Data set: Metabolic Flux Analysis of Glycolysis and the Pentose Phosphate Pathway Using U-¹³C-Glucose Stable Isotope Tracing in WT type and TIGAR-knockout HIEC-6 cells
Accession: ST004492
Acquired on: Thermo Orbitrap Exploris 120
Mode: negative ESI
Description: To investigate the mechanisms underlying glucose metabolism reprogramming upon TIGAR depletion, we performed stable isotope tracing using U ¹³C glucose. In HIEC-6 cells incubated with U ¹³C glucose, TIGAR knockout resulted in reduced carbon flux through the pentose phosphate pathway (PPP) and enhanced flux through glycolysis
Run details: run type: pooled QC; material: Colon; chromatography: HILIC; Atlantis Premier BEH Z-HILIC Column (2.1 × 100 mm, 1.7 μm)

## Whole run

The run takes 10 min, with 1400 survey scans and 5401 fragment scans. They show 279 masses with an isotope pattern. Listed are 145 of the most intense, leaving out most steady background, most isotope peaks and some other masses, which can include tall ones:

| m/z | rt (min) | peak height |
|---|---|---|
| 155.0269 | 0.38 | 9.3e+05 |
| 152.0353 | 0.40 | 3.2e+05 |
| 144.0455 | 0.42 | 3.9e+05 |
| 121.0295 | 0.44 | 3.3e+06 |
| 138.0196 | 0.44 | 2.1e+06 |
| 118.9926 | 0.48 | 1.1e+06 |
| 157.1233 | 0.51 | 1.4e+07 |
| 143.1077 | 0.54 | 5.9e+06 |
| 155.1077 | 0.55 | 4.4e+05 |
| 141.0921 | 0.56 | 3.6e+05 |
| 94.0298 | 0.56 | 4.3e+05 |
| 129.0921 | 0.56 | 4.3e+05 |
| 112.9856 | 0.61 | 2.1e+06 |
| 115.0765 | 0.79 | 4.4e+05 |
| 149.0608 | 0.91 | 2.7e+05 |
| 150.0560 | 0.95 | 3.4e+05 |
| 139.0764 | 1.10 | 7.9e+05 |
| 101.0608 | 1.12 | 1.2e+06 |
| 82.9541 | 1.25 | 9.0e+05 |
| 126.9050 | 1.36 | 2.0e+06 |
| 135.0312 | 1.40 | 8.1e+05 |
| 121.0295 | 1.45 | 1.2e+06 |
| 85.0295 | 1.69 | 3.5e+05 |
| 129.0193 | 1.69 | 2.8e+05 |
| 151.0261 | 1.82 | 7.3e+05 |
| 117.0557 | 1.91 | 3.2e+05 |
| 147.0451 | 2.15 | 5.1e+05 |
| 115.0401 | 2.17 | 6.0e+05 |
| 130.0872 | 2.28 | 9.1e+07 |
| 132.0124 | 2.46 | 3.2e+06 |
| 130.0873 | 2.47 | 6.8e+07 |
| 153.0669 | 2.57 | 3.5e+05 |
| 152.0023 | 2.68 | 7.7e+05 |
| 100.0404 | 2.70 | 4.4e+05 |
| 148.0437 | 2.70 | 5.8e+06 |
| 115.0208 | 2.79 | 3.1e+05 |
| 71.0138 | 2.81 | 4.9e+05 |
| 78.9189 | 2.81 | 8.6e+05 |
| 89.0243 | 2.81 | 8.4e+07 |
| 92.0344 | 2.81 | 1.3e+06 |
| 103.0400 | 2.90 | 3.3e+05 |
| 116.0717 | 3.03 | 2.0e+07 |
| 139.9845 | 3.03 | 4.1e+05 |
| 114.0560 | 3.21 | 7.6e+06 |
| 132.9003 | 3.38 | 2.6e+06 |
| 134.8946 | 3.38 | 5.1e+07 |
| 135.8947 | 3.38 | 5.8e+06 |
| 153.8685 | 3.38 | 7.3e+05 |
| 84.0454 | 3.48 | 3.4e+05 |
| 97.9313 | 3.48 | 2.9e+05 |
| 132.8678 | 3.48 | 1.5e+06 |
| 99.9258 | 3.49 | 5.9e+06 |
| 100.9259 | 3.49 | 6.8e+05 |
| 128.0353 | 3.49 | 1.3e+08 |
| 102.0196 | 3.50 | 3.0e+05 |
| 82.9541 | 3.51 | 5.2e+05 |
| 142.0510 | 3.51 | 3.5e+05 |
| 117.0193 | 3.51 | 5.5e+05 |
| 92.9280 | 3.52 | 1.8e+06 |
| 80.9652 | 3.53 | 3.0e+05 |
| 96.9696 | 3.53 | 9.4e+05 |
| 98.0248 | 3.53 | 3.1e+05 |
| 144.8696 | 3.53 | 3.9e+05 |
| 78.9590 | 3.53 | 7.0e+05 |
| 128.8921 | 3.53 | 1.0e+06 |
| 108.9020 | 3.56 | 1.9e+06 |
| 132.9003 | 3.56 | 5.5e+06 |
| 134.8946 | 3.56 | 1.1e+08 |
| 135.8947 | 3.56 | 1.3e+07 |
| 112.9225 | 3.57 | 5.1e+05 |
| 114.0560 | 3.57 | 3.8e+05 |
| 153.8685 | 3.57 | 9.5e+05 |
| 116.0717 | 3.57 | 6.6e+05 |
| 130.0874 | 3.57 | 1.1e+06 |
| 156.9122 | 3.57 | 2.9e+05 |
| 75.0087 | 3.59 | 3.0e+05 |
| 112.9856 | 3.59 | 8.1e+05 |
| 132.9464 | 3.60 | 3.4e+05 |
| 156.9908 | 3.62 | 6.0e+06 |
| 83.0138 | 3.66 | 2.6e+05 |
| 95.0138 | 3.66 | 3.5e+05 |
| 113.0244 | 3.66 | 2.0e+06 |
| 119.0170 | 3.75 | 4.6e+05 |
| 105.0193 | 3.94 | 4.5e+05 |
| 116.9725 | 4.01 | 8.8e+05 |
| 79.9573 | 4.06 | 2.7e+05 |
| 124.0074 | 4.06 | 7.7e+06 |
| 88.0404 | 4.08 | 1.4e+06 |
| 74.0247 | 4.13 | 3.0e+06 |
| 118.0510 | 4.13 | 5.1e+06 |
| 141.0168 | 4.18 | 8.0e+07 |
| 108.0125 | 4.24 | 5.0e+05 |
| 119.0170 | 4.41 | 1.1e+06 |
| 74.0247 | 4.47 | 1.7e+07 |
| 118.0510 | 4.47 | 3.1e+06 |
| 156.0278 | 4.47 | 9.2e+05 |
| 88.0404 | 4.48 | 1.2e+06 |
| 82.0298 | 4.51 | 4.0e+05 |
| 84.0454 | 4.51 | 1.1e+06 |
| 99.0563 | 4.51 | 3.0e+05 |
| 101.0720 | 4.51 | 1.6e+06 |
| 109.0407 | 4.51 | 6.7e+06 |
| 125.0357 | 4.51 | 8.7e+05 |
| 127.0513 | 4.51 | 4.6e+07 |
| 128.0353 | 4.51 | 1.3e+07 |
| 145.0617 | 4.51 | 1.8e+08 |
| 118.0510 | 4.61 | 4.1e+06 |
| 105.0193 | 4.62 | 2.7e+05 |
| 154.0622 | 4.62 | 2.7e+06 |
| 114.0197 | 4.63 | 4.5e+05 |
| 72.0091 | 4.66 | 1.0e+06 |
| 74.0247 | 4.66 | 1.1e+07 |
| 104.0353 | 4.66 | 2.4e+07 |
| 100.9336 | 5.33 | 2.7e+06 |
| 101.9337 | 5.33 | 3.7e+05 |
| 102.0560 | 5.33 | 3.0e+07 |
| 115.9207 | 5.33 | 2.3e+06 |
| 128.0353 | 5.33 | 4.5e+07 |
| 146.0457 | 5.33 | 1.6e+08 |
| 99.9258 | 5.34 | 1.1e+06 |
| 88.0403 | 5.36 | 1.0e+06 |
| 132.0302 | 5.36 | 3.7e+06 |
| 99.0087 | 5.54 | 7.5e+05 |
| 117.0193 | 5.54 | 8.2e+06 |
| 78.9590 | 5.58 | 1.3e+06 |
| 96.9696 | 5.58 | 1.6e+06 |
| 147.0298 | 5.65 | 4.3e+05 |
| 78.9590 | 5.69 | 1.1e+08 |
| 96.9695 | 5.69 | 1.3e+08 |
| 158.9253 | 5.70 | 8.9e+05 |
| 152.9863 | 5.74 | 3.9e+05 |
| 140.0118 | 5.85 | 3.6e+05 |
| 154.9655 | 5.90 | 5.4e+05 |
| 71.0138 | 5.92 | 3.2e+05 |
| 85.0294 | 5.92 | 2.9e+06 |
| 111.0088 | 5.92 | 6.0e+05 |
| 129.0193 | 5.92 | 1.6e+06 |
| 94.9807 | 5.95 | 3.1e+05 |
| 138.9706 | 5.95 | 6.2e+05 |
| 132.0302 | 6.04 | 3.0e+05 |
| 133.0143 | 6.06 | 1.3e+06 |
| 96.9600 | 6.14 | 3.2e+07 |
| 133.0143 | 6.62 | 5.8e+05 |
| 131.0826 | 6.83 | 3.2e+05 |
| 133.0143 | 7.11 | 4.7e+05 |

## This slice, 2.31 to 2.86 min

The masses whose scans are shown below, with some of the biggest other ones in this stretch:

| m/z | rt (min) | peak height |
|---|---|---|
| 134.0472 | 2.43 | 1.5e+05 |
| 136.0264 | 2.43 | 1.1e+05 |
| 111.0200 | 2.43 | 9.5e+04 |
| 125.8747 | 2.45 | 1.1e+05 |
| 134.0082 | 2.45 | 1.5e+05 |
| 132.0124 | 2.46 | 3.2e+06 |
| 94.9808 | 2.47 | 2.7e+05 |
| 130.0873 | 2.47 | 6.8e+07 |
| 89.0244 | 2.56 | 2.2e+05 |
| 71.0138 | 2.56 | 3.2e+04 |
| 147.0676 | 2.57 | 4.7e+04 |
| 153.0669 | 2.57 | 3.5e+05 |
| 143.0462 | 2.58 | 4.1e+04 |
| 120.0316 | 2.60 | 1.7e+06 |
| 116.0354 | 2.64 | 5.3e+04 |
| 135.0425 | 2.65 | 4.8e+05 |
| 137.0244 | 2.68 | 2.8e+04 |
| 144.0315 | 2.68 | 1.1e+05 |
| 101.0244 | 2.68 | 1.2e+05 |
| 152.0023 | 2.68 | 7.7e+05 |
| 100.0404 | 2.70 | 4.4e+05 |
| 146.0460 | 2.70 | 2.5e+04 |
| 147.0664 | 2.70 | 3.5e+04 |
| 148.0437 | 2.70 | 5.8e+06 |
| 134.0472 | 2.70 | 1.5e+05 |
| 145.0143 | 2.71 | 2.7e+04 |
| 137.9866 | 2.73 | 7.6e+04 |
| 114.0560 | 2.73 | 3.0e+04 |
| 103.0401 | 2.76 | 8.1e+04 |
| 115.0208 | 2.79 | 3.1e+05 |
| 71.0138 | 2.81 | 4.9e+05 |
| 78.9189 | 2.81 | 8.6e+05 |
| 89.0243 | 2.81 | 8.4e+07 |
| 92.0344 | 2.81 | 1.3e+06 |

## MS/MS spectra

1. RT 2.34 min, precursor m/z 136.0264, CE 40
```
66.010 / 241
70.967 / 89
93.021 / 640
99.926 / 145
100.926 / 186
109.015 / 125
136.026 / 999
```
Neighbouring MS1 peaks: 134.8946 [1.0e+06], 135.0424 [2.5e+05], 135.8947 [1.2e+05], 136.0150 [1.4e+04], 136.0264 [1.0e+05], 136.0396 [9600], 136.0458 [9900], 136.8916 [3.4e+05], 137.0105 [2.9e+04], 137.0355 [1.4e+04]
Likely formula C4H3N5O ([M-H]-, ion C4H2N5O-). (p = 0.99)

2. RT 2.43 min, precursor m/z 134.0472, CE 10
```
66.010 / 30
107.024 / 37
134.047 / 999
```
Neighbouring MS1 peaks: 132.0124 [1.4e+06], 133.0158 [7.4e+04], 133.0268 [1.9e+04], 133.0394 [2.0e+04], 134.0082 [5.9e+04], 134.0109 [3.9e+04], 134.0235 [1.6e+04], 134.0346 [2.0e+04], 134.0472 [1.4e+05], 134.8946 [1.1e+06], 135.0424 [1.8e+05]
The ion is C5H4N5-. (p = 1.00)

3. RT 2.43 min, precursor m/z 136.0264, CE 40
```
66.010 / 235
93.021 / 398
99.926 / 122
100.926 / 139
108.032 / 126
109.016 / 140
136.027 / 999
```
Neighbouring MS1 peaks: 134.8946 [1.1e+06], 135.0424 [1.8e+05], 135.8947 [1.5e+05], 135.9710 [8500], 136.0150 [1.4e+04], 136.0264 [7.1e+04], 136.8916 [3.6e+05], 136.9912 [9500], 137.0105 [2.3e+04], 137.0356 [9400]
Likely formula C4H3N5O ([M-H]-, ion C4H2N5O-). (p = 0.98)

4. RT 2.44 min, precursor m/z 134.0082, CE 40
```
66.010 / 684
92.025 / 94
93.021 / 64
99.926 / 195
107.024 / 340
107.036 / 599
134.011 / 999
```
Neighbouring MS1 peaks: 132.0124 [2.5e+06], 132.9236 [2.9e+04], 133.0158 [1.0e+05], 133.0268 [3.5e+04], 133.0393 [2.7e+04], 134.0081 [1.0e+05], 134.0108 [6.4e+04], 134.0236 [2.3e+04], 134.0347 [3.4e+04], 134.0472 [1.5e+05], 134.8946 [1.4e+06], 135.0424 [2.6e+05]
No confident formula. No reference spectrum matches. The spectrum may be mixed.

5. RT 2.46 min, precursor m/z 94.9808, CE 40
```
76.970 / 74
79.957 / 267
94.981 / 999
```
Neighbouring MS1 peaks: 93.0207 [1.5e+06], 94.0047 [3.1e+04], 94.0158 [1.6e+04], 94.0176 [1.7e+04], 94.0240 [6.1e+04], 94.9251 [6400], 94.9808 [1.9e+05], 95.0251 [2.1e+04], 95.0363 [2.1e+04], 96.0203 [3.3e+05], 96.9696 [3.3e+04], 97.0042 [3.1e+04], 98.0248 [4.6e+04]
[M-H]- of CH4O3S, probably Methanesulfonic acid, CS(=O)(=O)O. (p = 0.78).
Candidates for CH4O3S [M-H]-, with the chance of each:
- Methanesulfonic acid, CS(=O)(=O)O: 0.78
- O=[SH](O)=CO: 0.03
- none of these: 0.19
Assigned peaks:
- 76.970 = CHO2S- (loss of H2O)
- 94.981 = CH3O3S- (precursor)

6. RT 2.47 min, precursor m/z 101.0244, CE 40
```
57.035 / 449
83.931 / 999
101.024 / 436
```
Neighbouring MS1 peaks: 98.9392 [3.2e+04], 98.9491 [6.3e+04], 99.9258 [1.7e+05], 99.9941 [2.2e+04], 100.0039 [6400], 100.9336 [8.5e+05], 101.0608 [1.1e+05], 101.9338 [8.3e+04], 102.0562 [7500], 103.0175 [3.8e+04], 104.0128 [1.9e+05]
The ion is C4H5O3-. This scan alone may not settle the call. The spectrum may be mixed.

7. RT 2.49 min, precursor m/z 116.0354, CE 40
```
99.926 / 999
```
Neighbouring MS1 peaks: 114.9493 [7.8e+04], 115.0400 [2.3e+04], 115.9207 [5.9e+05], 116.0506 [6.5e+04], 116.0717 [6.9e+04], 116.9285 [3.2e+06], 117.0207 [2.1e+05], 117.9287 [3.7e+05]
Best ion formula, uncertain: C4H6NO3-. The spectrum may be mixed.

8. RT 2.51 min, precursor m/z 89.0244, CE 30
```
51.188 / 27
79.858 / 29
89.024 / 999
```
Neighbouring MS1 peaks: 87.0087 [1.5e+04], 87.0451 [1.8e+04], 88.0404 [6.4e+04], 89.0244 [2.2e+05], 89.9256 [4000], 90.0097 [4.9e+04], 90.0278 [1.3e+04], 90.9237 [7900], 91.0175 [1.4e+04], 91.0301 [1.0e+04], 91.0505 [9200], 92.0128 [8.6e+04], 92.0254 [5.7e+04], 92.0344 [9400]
The ion is C3H5O3-. This scan alone may not settle the call.

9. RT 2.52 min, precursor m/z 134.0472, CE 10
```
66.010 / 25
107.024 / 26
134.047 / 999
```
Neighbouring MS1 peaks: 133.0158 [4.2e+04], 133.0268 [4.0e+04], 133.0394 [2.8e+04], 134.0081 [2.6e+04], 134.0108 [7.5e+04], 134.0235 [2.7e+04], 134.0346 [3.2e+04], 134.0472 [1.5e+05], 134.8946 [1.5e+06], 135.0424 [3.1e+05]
The ion is C5H4N5-. (p = 1.00)

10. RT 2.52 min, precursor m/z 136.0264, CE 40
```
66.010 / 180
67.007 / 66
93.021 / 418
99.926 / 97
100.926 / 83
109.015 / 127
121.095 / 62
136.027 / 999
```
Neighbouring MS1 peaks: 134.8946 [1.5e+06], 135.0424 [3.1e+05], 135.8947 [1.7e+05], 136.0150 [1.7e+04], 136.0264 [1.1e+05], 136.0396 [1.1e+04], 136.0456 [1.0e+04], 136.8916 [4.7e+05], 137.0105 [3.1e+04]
Likely formula C4H3N5O ([M-H]-, ion C4H2N5O-). (p = 0.96)

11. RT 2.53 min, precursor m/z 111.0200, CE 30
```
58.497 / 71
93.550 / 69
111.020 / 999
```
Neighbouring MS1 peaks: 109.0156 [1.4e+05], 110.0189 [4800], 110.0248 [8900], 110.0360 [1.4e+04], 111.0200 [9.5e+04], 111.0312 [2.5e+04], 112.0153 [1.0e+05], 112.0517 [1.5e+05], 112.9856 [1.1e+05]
Best ion formula, uncertain: C4H3N2O2-. This scan alone may not settle the call.

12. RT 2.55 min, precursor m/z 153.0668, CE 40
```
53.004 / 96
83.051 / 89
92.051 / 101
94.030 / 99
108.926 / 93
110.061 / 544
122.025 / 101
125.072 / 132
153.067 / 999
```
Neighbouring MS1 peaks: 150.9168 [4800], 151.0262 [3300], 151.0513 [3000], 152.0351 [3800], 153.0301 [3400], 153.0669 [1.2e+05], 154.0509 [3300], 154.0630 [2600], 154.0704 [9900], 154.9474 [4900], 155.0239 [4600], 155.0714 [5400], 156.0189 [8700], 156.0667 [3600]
Likely formula C7H10N2O2 ([M-H]-, ion C7H9N2O2-). (p = 0.99).
Assigned peaks:
- 53.004 = C3HO-
- 83.051 = C5H7O- (loss of C2H2N2O)
- 92.051 = C6H6N- (loss of CH3NO2)
- 94.030 = C5H4NO- (loss of C2H5NO)
- 110.061 = C6H8NO- (loss of HNCO)
- 122.025 = C6H4NO2- (loss of CH5N)
- 125.072 = C6H9N2O- (loss of CO)
- 153.067 = C7H9N2O2- (precursor)

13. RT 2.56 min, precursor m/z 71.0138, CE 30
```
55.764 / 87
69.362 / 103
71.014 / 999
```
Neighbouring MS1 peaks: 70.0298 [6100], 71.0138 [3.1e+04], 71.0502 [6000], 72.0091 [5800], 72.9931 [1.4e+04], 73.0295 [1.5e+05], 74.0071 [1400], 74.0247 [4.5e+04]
The ion is C3H3O2-. This ion alone may not settle the call.

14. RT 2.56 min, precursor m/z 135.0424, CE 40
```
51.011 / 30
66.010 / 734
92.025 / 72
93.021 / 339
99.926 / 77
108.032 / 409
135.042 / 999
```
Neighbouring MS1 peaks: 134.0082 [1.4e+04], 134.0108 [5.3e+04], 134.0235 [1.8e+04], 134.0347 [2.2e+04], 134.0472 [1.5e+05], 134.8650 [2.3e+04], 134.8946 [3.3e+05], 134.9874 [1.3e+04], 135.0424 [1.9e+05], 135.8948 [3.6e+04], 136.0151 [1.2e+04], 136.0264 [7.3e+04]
Likely formula C4H4N6 ([M-H]-, ion C4H3N6-). (p = 0.98).
Candidates for C4H4N6 [M-H]-, with the chance of each:
- [1,2,4]triazolo[1,5-a][1,3,5]triazin-7-amine, Nc1ncnc2ncnn12: 0.08
- 4,6-diamino-1,3,5-triazine-2-carbonitrile, N#Cc1nc(N)nc(N)n1: 0.04
- none of these: 0.88

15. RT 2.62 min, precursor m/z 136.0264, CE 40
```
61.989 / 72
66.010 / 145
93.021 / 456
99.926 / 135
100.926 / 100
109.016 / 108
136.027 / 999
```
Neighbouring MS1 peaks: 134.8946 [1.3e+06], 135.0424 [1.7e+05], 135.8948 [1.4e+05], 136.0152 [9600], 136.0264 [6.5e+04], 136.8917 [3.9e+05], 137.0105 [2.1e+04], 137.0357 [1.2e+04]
The ion is C4H2N5O-. (p = 1.00)

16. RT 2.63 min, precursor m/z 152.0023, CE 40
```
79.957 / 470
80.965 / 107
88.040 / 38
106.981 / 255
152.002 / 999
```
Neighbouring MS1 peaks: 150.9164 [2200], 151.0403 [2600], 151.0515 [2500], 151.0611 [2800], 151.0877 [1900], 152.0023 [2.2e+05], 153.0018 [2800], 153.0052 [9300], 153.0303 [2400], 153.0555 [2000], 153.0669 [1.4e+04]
Likely formula C3H7NO4S ([M-H]-, ion C3H6NO4S-). (p = 1.00). Class: Organic sulfonic acids and derivatives.
Candidates for C3H7NO4S [M-H]-, with the chance of each:
- 2-formamidoethanesulfonic acid, O=CNCCS(=O)(=O)O (in silico): 0.19
- none of these: 0.81
Assigned peaks:
- 80.965 = HO3S- (loss of C3H5NO)
- 88.040 = C3H6NO2- (loss of O2S)
- 106.981 = C2H3O3S- (loss of CH3NO)
- 152.002 = C3H6NO4S- (precursor)

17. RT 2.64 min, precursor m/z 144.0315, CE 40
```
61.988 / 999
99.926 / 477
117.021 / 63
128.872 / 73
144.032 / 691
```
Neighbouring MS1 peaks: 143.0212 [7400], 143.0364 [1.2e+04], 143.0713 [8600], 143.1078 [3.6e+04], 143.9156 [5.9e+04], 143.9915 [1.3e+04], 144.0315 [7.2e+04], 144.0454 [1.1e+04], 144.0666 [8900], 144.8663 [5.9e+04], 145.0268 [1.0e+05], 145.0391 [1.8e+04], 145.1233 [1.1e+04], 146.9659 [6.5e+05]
Best ion formula, uncertain: C6H2N5-. Much of the strong signal is not assigned to this ion. The spectrum may be mixed.

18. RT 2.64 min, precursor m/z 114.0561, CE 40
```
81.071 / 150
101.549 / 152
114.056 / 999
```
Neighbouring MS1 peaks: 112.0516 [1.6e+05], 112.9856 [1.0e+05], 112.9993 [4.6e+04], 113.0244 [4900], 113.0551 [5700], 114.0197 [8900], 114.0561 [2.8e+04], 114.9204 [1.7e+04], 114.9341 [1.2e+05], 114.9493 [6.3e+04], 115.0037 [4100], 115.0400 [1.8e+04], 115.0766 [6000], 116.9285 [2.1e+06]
Best ion formula, uncertain: C5H8NO2-. This scan alone may not settle the call.

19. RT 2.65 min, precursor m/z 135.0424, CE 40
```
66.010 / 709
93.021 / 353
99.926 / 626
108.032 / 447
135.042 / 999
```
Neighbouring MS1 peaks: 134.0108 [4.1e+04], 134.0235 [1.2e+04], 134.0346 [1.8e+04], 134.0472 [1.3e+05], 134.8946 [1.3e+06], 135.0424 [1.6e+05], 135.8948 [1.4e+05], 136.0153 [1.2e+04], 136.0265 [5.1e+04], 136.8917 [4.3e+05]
Likely formula C4H4N6 ([M-H]-, ion C4H3N6-). (p = 0.99).
Candidates for C4H4N6 [M-H]-, with the chance of each:
- [1,2,4]triazolo[1,5-a][1,3,5]triazin-7-amine, Nc1ncnc2ncnn12: 0.05
- 4,6-diamino-1,3,5-triazine-2-carbonitrile, N#Cc1nc(N)nc(N)n1: 0.05
- N=c1nc2nc[nH]nc-2[nH]1 (in silico): 0.03
- none of these: 0.87

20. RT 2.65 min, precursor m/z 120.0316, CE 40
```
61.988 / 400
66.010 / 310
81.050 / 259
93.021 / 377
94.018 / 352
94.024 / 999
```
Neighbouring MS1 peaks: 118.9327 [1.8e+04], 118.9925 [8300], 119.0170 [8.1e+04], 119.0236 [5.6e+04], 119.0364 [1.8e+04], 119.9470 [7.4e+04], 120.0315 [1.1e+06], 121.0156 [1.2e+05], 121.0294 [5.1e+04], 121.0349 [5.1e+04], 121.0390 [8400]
Best ion formula, uncertain: C4H2N5-. Much of the strong signal is not assigned to this ion.

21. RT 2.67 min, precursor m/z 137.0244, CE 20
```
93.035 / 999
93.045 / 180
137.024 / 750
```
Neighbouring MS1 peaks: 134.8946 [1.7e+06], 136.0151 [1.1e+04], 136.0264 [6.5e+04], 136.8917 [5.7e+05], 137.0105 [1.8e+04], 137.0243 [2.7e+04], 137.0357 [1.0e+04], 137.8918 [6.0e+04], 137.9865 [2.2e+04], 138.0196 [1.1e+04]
The ion is C7H5O3-. (p = 1.00).
Assigned peaks:
- 93.035 = C6H5O- (loss of CO2)
- 137.024 = C7H5O3- (precursor)

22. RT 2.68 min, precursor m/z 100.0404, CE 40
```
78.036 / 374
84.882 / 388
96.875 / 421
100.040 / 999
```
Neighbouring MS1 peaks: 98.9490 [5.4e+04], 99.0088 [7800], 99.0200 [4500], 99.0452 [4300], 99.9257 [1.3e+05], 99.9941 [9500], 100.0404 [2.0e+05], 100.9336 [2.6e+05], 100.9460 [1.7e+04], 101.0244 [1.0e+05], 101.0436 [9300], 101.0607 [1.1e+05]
The ion is C4H6NO2-.

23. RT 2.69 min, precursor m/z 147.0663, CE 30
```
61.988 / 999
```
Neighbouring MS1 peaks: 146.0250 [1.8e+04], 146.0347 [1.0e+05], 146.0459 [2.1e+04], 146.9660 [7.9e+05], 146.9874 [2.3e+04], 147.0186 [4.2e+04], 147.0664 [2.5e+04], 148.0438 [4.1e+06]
Best ion formula, uncertain: C6H11O4-. This ion alone may not settle the call. Much of the strong signal is not assigned to this ion. The spectrum may be mixed.

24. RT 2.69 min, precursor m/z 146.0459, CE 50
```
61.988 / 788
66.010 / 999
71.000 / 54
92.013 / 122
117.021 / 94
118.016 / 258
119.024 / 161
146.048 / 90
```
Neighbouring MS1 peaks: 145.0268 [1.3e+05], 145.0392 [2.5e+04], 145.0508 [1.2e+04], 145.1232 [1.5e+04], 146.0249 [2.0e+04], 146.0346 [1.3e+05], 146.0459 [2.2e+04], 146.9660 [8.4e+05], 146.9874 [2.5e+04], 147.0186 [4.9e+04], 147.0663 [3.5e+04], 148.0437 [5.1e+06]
The ion is C5H8NO4-. The spectrum may be mixed.

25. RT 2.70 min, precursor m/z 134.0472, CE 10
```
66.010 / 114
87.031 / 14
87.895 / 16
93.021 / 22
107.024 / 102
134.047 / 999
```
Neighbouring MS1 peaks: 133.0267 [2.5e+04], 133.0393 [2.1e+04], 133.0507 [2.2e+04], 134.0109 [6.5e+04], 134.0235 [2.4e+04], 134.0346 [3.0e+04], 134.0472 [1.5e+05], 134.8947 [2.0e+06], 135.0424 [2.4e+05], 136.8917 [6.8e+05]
The ion is C5H4N5-. (p = 1.00)

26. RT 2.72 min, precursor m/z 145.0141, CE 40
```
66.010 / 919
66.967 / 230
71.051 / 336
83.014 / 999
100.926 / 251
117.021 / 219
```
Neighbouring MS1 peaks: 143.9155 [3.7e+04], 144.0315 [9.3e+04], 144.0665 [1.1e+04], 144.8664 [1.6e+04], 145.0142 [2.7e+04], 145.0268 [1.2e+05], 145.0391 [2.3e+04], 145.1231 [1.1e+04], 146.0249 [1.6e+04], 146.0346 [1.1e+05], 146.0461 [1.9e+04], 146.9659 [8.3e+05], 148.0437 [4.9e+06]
The ion is C5H5O5-. The spectrum may be mixed.

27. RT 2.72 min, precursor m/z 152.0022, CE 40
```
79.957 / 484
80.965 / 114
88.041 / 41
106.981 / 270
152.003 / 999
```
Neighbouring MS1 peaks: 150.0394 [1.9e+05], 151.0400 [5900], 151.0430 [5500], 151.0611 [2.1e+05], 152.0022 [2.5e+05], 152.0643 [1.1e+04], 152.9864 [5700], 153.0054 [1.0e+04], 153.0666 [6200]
Likely formula C3H7NO4S ([M-H]-, ion C3H6NO4S-). (p = 1.00).
Candidates for C3H7NO4S [M-H]-, with the chance of each:
- 2-formamidoethanesulfonic acid, O=CNCCS(=O)(=O)O (in silico): 0.19
- none of these: 0.81
Assigned peaks:
- 80.965 = HO3S- (loss of C3H5NO)
- 88.041 = C3H6NO2- (loss of O2S)
- 106.981 = C2H3O3S- (loss of CH3NO)
- 152.003 = C3H6NO4S- (precursor)

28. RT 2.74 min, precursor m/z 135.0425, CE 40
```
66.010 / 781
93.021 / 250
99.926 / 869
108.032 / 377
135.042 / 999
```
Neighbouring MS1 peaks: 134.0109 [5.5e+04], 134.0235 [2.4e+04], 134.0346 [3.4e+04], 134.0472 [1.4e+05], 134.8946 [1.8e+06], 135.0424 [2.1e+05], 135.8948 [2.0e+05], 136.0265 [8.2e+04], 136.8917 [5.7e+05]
Likely formula C4H4N6 ([M-H]-, ion C4H3N6-). (p = 0.99) The spectrum may be mixed.
Candidates for C4H4N6 [M-H]-, with the chance of each:
- [1,2,4]triazolo[1,5-a][1,3,5]triazin-7-amine, Nc1ncnc2ncnn12: 0.05
- 4,6-diamino-1,3,5-triazine-2-carbonitrile, N#Cc1nc(N)nc(N)n1: 0.05
- N=c1nc2nc[nH]nc-2[nH]1 (in silico): 0.03
- none of these: 0.87

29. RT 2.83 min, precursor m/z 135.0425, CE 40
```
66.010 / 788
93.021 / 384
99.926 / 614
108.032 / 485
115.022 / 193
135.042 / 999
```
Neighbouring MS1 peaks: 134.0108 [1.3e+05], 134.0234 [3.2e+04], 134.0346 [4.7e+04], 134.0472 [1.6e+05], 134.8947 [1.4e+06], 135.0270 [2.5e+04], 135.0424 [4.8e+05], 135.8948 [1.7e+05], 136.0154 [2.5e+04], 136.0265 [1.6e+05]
Likely formula C4H4N6 ([M-H]-, ion C4H3N6-). (p = 0.99).
Candidates for C4H4N6 [M-H]-, with the chance of each:
- [1,2,4]triazolo[1,5-a][1,3,5]triazin-7-amine, Nc1ncnc2ncnn12: 0.05
- 4,6-diamino-1,3,5-triazine-2-carbonitrile, N#Cc1nc(N)nc(N)n1: 0.05
- N=c1nc2nc[nH]nc-2[nH]1 (in silico): 0.03
- none of these: 0.87

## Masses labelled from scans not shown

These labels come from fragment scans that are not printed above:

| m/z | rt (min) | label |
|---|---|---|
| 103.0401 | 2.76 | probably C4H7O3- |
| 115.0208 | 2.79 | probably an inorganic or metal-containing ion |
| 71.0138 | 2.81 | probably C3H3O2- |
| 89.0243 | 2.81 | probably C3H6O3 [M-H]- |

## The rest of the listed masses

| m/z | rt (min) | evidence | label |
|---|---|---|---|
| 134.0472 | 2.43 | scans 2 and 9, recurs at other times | C5H4N5- (perhaps background, or a peak's tail) |
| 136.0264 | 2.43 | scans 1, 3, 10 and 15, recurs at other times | probably C4H3N5O [M-H]- (perhaps background, or a peak's tail) |
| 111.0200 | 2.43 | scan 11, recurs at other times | tentatively C4H3N2O2- (perhaps background, or a peak's tail) |
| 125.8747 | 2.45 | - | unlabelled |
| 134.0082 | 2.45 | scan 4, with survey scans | probably an isotope peak of 132.0124 |
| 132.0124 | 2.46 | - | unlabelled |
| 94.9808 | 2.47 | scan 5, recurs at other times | likely Methanesulfonic acid, CH4O3S [M-H]-, usually a lab contaminant (perhaps background, or a peak's tail) |
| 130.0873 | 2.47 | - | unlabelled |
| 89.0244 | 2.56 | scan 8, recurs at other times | probably C3H5O3- (perhaps background, or a peak's tail) |
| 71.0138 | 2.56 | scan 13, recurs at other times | probably C3H3O2- (perhaps background, or a peak's tail) |
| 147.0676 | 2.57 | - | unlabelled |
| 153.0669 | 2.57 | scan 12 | probably C7H10N2O2 [M-H]- |
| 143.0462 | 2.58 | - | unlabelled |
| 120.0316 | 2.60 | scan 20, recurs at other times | tentatively C4H2N5- (the spectrum may be mixed) (perhaps background, or a peak's tail) |
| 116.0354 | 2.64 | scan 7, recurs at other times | tentatively C4H6NO3- (the spectrum may be mixed) (perhaps background, or a peak's tail) |
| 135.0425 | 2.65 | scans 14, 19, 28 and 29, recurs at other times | probably C4H4N6 [M-H]- (perhaps background, or a peak's tail) |
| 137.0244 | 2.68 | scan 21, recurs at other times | C7H5O3- (perhaps background, or a peak's tail) |
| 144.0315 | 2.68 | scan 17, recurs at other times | tentatively C6H2N5- (the spectrum may be mixed) (perhaps background, or a peak's tail) |
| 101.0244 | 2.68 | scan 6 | probably C4H5O3- (the spectrum may be mixed) |
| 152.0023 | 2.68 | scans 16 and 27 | probably C3H7NO4S [M-H]- |
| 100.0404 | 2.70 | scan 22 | probably C4H6NO2- |
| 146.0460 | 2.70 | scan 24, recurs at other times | probably C5H8NO4- (the spectrum may be mixed) (perhaps background, or a peak's tail) |
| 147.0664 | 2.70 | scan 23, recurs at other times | tentatively C6H11O4- (the spectrum may be mixed) (perhaps background, or a peak's tail) |
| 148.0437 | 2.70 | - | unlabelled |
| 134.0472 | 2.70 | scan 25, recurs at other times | C5H4N5- (perhaps background, or a peak's tail) |
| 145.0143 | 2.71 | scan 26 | probably C5H5O5- (the spectrum may be mixed) |
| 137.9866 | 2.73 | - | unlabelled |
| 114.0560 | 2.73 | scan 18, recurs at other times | tentatively C5H8NO2- (perhaps background, or a peak's tail) |
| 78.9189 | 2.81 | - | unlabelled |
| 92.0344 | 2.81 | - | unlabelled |